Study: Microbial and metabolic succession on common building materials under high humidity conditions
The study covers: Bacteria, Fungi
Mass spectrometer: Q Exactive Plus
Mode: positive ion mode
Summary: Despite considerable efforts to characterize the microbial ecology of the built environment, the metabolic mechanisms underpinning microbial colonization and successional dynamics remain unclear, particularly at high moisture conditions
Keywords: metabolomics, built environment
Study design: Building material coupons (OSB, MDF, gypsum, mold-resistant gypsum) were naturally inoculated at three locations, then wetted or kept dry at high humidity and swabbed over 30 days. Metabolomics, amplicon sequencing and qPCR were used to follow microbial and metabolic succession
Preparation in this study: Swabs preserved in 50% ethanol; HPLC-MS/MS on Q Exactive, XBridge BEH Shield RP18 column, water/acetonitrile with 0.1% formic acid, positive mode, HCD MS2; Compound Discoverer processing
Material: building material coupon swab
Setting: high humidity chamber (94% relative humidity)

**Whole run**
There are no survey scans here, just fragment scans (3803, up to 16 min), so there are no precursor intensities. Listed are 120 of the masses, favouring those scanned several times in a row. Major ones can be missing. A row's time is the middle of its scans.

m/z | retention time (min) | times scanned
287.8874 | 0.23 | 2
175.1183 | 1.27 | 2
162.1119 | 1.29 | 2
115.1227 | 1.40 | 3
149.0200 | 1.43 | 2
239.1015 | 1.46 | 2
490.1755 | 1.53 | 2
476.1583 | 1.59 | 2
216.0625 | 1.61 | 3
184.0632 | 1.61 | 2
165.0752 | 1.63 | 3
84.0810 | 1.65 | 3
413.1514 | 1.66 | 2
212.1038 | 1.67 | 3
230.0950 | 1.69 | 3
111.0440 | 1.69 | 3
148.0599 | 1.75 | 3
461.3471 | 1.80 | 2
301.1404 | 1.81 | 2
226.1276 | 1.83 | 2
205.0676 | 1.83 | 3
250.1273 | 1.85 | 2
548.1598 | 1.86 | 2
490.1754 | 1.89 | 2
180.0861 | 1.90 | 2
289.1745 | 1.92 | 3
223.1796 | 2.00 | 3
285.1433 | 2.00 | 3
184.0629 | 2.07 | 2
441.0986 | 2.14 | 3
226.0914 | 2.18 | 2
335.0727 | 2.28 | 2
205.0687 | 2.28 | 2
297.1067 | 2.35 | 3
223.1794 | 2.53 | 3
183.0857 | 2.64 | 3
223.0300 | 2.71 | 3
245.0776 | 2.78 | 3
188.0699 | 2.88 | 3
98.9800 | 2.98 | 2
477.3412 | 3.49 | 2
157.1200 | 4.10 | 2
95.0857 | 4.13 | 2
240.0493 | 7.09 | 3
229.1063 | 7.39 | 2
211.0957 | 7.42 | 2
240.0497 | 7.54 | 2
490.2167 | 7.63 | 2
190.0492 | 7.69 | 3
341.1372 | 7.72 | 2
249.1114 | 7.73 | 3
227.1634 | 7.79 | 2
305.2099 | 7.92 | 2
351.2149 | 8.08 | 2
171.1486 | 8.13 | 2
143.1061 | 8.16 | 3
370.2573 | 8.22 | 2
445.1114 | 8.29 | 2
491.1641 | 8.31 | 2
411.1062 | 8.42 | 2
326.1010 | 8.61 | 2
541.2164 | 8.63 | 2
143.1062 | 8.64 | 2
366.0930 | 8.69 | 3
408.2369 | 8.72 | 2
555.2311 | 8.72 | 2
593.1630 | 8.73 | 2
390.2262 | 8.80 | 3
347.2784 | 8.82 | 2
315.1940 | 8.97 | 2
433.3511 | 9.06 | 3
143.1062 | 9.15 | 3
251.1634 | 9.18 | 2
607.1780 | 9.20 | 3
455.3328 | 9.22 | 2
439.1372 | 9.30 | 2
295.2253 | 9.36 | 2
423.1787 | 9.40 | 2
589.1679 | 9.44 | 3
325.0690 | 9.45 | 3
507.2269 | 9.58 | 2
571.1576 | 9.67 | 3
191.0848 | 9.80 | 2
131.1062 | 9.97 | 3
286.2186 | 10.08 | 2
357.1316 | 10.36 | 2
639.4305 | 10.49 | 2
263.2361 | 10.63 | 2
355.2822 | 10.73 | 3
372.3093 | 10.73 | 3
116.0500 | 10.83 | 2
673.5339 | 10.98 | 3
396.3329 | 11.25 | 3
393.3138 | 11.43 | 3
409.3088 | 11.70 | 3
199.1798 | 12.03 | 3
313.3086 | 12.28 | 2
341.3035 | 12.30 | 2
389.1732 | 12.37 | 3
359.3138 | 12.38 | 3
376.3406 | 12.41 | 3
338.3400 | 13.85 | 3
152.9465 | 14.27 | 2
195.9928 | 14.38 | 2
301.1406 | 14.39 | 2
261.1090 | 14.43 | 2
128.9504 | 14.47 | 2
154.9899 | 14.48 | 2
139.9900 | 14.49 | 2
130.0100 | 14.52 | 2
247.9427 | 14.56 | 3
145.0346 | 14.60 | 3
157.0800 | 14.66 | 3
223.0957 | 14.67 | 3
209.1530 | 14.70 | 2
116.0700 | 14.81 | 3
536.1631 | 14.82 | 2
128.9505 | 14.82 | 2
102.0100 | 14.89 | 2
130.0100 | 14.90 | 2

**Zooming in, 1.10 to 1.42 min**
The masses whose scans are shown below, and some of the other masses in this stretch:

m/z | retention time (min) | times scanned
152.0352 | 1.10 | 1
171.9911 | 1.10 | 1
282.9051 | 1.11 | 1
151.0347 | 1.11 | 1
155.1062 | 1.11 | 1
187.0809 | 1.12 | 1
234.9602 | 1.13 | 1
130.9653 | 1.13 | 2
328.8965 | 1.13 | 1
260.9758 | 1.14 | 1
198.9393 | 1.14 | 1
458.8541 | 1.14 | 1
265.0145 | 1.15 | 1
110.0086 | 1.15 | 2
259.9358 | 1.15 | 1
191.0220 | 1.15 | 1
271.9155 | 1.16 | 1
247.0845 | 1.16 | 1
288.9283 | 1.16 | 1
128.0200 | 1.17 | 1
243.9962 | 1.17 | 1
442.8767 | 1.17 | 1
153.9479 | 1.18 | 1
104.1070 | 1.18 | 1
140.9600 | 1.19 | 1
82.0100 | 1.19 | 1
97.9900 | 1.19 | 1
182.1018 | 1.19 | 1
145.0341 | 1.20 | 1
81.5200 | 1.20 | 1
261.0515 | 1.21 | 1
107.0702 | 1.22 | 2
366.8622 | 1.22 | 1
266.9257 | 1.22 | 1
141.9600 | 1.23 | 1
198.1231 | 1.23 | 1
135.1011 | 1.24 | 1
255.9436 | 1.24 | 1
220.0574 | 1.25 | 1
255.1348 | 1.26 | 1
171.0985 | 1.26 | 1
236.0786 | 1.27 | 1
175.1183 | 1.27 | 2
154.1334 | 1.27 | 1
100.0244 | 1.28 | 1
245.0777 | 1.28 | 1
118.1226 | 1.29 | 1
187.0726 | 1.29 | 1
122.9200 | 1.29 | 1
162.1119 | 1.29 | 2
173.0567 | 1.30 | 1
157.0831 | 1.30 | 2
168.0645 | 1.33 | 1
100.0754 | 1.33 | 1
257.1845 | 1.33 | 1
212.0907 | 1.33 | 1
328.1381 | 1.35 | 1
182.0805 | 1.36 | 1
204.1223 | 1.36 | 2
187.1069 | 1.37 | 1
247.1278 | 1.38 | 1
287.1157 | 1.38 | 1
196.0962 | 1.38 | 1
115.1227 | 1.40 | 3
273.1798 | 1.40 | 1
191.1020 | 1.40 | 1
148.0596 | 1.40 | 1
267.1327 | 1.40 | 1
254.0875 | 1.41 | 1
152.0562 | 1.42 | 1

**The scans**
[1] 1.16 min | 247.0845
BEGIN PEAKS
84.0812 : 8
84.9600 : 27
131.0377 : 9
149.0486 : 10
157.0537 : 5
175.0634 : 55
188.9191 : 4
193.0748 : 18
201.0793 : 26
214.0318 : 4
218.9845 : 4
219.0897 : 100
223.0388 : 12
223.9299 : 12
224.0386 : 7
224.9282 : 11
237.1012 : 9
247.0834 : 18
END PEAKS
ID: Reads as calcium adduct ion (CaC9H19O5+).

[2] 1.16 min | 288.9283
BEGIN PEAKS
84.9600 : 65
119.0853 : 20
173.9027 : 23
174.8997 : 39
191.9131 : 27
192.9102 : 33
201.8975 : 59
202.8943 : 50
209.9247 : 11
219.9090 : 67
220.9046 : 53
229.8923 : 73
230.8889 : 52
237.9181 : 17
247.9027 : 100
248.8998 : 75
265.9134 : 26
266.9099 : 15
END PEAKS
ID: Likely inorganic or metal-containing ion.

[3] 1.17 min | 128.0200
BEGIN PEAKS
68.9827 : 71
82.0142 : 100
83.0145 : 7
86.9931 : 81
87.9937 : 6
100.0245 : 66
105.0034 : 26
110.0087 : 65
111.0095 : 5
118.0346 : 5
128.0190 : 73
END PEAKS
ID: Reads as magnesium adduct ion (MgC3H6NO3+).

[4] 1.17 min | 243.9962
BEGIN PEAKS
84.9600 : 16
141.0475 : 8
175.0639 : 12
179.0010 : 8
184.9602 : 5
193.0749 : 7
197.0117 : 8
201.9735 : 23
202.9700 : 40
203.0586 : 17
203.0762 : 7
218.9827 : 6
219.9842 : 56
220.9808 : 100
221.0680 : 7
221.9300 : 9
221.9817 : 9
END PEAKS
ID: Likely inorganic or metal-containing ion.

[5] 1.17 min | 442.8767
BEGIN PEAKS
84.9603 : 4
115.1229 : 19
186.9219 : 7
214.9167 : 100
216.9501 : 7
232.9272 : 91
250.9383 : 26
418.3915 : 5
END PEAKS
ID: Likely inorganic or metal-containing ion.

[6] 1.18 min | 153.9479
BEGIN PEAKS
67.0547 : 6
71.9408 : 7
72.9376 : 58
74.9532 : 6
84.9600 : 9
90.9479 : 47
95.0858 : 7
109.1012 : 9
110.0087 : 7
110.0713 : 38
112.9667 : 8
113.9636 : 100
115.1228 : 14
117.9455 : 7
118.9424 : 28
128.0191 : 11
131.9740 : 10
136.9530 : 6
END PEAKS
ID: Likely inorganic or metal-containing ion.

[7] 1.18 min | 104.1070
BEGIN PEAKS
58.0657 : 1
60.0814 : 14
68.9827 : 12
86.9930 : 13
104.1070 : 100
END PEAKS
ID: C5H14NO, seen as [M]+; assigned to Choline, C[N+](C)(C)CCO.

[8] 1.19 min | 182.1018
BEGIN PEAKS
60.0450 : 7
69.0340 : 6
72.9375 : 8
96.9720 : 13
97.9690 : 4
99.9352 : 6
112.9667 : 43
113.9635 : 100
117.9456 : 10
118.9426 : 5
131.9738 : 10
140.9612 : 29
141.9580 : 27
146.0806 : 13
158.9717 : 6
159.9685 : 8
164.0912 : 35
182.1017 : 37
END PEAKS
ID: C6H16NO5+; most likely C6H15NO5 as [M+H]+. No structure assigned. Some main peaks are unassigned, so the spectrum may be mixed.

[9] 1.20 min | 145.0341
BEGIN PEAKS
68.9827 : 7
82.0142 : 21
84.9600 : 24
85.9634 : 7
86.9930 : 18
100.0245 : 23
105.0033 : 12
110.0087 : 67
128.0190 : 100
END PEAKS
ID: Reads as magnesium adduct ion (MgC5H8NONa+).

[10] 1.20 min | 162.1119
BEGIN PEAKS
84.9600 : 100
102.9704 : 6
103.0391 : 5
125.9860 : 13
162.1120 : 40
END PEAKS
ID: The ion is C7H16NO3+. Some main peaks are unassigned, so the spectrum may be mixed.

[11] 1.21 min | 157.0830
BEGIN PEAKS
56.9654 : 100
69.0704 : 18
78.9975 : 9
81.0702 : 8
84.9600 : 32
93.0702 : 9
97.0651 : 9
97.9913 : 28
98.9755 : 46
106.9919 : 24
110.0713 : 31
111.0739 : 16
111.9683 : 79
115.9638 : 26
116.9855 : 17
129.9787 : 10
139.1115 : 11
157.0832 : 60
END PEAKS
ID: Ion formula probably C6H14NaO3+. This scan alone may not settle the call. Some main peaks are unassigned, so the spectrum may be mixed.

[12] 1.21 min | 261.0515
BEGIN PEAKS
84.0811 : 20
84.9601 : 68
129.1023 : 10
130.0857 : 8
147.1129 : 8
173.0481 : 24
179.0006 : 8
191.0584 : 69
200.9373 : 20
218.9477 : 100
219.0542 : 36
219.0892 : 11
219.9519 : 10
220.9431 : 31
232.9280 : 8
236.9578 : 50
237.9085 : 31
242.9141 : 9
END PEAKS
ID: Reads as iron adduct ion (FeC8H17N2O4+).

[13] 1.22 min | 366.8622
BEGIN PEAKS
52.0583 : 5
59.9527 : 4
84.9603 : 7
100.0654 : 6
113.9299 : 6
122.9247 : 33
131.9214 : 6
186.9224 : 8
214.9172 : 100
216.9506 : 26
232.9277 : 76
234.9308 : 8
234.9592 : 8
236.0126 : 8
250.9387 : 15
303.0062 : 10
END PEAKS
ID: Likely inorganic or metal-containing ion.

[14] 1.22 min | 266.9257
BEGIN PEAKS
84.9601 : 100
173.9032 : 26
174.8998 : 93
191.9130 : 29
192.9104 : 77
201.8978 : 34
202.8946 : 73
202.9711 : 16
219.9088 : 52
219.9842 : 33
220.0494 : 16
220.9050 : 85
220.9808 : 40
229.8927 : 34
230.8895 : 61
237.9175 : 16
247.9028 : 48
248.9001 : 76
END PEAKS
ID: Likely inorganic or metal-containing ion.

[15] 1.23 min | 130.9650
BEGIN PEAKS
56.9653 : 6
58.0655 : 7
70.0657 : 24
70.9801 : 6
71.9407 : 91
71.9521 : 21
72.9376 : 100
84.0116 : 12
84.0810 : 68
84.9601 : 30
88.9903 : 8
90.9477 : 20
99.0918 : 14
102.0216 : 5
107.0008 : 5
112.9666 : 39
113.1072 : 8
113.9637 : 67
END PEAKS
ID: Mass differences fit CH2O2 to 84.9601.

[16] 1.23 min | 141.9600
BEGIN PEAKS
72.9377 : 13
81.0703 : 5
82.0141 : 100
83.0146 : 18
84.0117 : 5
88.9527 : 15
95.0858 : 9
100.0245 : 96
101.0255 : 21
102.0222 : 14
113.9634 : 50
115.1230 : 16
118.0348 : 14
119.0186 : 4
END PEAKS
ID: Unassigned.

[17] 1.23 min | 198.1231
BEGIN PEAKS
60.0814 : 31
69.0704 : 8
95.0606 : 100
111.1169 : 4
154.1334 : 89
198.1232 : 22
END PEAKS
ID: Tentatively Hercynine, C[N+](C)(C)C(Cc1cnc[nH]1)C(=O)[O-] (C9H15N3O2, [M+H]+). Likely class: Carboxylic acids and derivatives.
Chance of each structure for C9H15N3O2 [M+H]+:
0.70 Hercynine, C[N+](C)(C)C(Cc1cnc[nH]1)C(=O)[O-]
0.30 other
Fragment ions:
60.0814: C3H10N+
69.0704: C5H9+
95.0606: C5H7N2+
111.1169: C8H15+ (CHN3O2 lost)
154.1334: C8H16N3+ (CO2 lost)
198.1232: C9H16N3O2+ precursor

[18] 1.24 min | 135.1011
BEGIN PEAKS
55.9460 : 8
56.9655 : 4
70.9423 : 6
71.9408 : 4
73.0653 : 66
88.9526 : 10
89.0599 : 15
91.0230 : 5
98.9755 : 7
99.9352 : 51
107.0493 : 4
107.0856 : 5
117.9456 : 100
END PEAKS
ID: The ion is C6H15O3+. Some main peaks are unassigned, so the spectrum may be mixed.

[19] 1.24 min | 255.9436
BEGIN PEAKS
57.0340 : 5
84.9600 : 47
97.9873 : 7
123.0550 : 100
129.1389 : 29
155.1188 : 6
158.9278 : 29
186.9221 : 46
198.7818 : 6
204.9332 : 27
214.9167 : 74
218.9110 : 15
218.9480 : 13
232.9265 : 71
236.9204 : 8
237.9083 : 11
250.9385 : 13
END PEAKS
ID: Likely inorganic or metal-containing ion.

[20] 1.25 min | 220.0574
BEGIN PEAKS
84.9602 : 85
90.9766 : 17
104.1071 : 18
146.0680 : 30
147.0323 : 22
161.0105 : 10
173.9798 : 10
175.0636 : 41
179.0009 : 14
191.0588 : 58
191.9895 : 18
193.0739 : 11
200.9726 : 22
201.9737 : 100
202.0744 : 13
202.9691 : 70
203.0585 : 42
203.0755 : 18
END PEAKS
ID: Elutes with scan 8, and the two masses fit one molecule, C6H15NO5, as [M+H]+ there and [M+K]+ here. The ion is then C6H15KNO5+.

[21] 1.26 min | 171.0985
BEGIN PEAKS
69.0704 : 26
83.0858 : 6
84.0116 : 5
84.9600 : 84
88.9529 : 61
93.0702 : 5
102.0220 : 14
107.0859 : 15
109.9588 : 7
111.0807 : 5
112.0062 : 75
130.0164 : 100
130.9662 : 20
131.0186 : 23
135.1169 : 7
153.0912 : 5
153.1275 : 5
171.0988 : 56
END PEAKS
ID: Ion formula probably C7H16NaO3+. Another ion of the same compound would help confirm this. Some main peaks are unassigned, so the spectrum may be mixed.

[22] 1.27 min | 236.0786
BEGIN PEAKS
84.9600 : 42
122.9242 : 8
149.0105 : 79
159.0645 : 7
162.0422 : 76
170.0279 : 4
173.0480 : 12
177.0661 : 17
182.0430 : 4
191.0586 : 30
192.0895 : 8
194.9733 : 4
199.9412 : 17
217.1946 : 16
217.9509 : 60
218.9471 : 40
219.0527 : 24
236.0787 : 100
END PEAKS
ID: Comes out with scan 17, and together they fit one molecule, C9H15N3O2, as [M+H]+ there and [M+K]+ here. Tentatively Hercynine, C[N+](C)(C)C(Cc1cnc[nH]1)C(=O)[O-] (C9H15N3O2, [M+K]+). Likely class: Carboxylic acids and derivatives. Another ion of the same compound would help confirm this.
Fragment ions:
149.0105: C5H6KN2O+ (C4H9NO lost)
162.0422: C6H9KN3+ (C3H6O2 lost)
173.0480: C8H10KN2+ (CH5NO2 lost)
191.0586: C8H12KN2O+ (CH3NO lost)
192.0895: C8H15KN3+ (CO2 lost)
219.0527: C9H12KN2O2+ (NH3 lost)
236.0787: C9H15KN3O2+ precursor

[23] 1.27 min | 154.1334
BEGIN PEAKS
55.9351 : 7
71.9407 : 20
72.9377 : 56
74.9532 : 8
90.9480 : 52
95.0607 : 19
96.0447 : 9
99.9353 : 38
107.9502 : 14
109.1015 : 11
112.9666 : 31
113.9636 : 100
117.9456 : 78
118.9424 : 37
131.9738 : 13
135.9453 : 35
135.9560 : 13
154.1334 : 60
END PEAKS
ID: Ion formula probably C8H16N3+. This scan alone may not settle the call. Some main peaks are unassigned, so the spectrum may be mixed.

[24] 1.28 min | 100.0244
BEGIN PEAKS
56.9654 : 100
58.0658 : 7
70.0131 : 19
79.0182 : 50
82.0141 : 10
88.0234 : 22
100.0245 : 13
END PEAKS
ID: Mass differences fit CH2O to 70.0131.

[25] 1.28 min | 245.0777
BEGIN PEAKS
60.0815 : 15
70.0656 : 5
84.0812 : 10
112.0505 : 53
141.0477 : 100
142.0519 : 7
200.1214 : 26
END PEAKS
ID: Ion formula probably C12H14NaO4+. Another ion of the same compound would help confirm this. Some main peaks are unassigned, so the spectrum may be mixed.

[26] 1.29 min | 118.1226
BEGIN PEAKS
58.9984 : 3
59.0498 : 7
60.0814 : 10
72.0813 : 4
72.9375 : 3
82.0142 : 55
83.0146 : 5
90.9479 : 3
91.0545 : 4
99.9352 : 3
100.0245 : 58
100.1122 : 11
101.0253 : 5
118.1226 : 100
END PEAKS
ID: The ion is C6H16NO+.

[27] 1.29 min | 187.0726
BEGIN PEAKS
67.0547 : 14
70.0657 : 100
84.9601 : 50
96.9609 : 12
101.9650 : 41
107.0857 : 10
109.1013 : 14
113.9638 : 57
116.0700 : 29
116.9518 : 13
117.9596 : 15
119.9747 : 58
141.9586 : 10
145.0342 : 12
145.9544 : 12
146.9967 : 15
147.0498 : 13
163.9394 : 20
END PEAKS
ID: Small ions: 116.0700 C5H10NO2+, 107.0857 C8H11+, 70.0657 C4H8N+, 67.0547 C5H7+. Commonly read as 70.0657 (proline immonium), though other structures fit.

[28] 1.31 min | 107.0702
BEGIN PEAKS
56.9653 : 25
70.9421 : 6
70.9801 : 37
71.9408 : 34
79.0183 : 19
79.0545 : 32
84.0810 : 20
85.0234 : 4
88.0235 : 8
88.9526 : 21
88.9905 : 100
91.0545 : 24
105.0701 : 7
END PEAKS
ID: Small ions: 84.0810 C5H10N+. Commonly read as 84.0810 (lysine or pipecolate immonium), though other structures fit.

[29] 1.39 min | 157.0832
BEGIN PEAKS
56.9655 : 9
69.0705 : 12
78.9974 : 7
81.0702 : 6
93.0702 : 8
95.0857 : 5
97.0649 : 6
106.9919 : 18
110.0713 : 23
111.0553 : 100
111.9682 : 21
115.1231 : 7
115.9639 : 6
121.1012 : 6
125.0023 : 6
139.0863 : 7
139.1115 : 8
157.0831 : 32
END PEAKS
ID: Ion formula probably C6H14NaO3+. This scan alone may not settle the call. Some main peaks are unassigned, so the spectrum may be mixed.

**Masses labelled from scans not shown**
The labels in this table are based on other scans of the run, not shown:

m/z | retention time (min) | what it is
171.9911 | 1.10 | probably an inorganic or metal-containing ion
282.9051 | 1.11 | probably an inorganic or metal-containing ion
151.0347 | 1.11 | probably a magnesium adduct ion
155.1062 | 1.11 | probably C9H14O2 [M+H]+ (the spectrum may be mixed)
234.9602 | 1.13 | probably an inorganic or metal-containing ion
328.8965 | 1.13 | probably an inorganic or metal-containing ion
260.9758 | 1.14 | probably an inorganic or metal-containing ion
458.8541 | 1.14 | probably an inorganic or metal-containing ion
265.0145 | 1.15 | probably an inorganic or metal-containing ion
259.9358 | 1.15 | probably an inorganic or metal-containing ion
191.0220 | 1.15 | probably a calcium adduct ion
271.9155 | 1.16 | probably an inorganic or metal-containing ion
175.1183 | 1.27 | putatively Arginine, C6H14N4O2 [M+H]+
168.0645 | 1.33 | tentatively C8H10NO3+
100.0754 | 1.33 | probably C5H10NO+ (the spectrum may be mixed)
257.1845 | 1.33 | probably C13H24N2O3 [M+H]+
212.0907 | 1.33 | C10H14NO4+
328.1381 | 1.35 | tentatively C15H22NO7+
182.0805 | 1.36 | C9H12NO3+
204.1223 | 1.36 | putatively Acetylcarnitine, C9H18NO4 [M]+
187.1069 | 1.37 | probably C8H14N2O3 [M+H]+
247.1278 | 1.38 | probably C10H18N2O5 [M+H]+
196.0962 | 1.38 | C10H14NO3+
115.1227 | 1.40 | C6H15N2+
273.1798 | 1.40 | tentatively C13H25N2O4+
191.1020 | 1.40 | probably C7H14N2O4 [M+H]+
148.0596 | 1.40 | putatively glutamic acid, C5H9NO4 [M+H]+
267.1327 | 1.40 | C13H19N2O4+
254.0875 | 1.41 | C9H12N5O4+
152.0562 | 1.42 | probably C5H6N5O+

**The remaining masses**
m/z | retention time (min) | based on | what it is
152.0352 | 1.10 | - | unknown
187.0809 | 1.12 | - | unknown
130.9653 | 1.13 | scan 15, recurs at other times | unknown (perhaps background, or a peak's tail)
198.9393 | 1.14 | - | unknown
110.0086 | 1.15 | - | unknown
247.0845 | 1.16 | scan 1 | probably a calcium adduct ion
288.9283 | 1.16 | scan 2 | probably an inorganic or metal-containing ion
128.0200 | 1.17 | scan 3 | probably a magnesium adduct ion
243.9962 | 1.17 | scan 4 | probably an inorganic or metal-containing ion
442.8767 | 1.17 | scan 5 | probably an inorganic or metal-containing ion
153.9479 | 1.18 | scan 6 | probably an inorganic or metal-containing ion
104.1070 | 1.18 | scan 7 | likely Choline, C5H14NO [M]+
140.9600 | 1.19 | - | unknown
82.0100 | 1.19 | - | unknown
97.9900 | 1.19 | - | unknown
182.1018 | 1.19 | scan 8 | probably C6H15NO5 [M+H]+ (the spectrum may be mixed)
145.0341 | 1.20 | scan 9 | probably a magnesium adduct ion
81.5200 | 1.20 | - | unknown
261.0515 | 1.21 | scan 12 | probably an iron adduct ion
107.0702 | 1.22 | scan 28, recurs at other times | unknown (perhaps background, or a peak's tail)
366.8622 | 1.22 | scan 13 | probably an inorganic or metal-containing ion
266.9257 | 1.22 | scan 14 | probably an inorganic or metal-containing ion
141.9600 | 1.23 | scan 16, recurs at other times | unknown (perhaps background, or a peak's tail)
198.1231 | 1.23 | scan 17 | tentatively Hercynine, C9H15N3O2 [M+H]+
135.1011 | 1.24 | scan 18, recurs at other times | probably C6H15O3+ (the spectrum may be mixed) (perhaps background, or a peak's tail)
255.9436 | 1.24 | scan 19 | probably an inorganic or metal-containing ion
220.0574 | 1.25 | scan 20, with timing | probably [M+K]+ of the molecule that gives 182.1018 (C6H15NO5)
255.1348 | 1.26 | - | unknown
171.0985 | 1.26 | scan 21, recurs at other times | tentatively C7H16NaO3+ (the spectrum may be mixed) (perhaps background, or a peak's tail)
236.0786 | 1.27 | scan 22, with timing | probably [M+K]+ of the molecule that gives 198.1231 (tentatively Hercynine)
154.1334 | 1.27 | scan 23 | tentatively C8H16N3+ (the spectrum may be mixed)
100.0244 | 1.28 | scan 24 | unknown
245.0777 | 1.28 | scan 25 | tentatively C12H14NaO4+ (the spectrum may be mixed)
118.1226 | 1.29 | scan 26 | probably C6H16NO+
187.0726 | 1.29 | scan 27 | unknown
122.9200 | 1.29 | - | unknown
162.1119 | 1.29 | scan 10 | probably C7H16NO3+ (the spectrum may be mixed)
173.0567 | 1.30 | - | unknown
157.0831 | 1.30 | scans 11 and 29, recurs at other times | tentatively C6H14NaO3+ (the spectrum may be mixed) (perhaps background, or a peak's tail)
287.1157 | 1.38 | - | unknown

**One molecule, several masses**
- At 1.19 min, 2 masses probably come from one molecule, C6H15NO5: 182.1018 [M+H]+ and 220.0574 [M+K]+.
- At 1.23 min, 2 masses probably come from one molecule, tentatively Hercynine (C9H15N3O2): 198.1231 [M+H]+ and 236.0786 [M+K]+.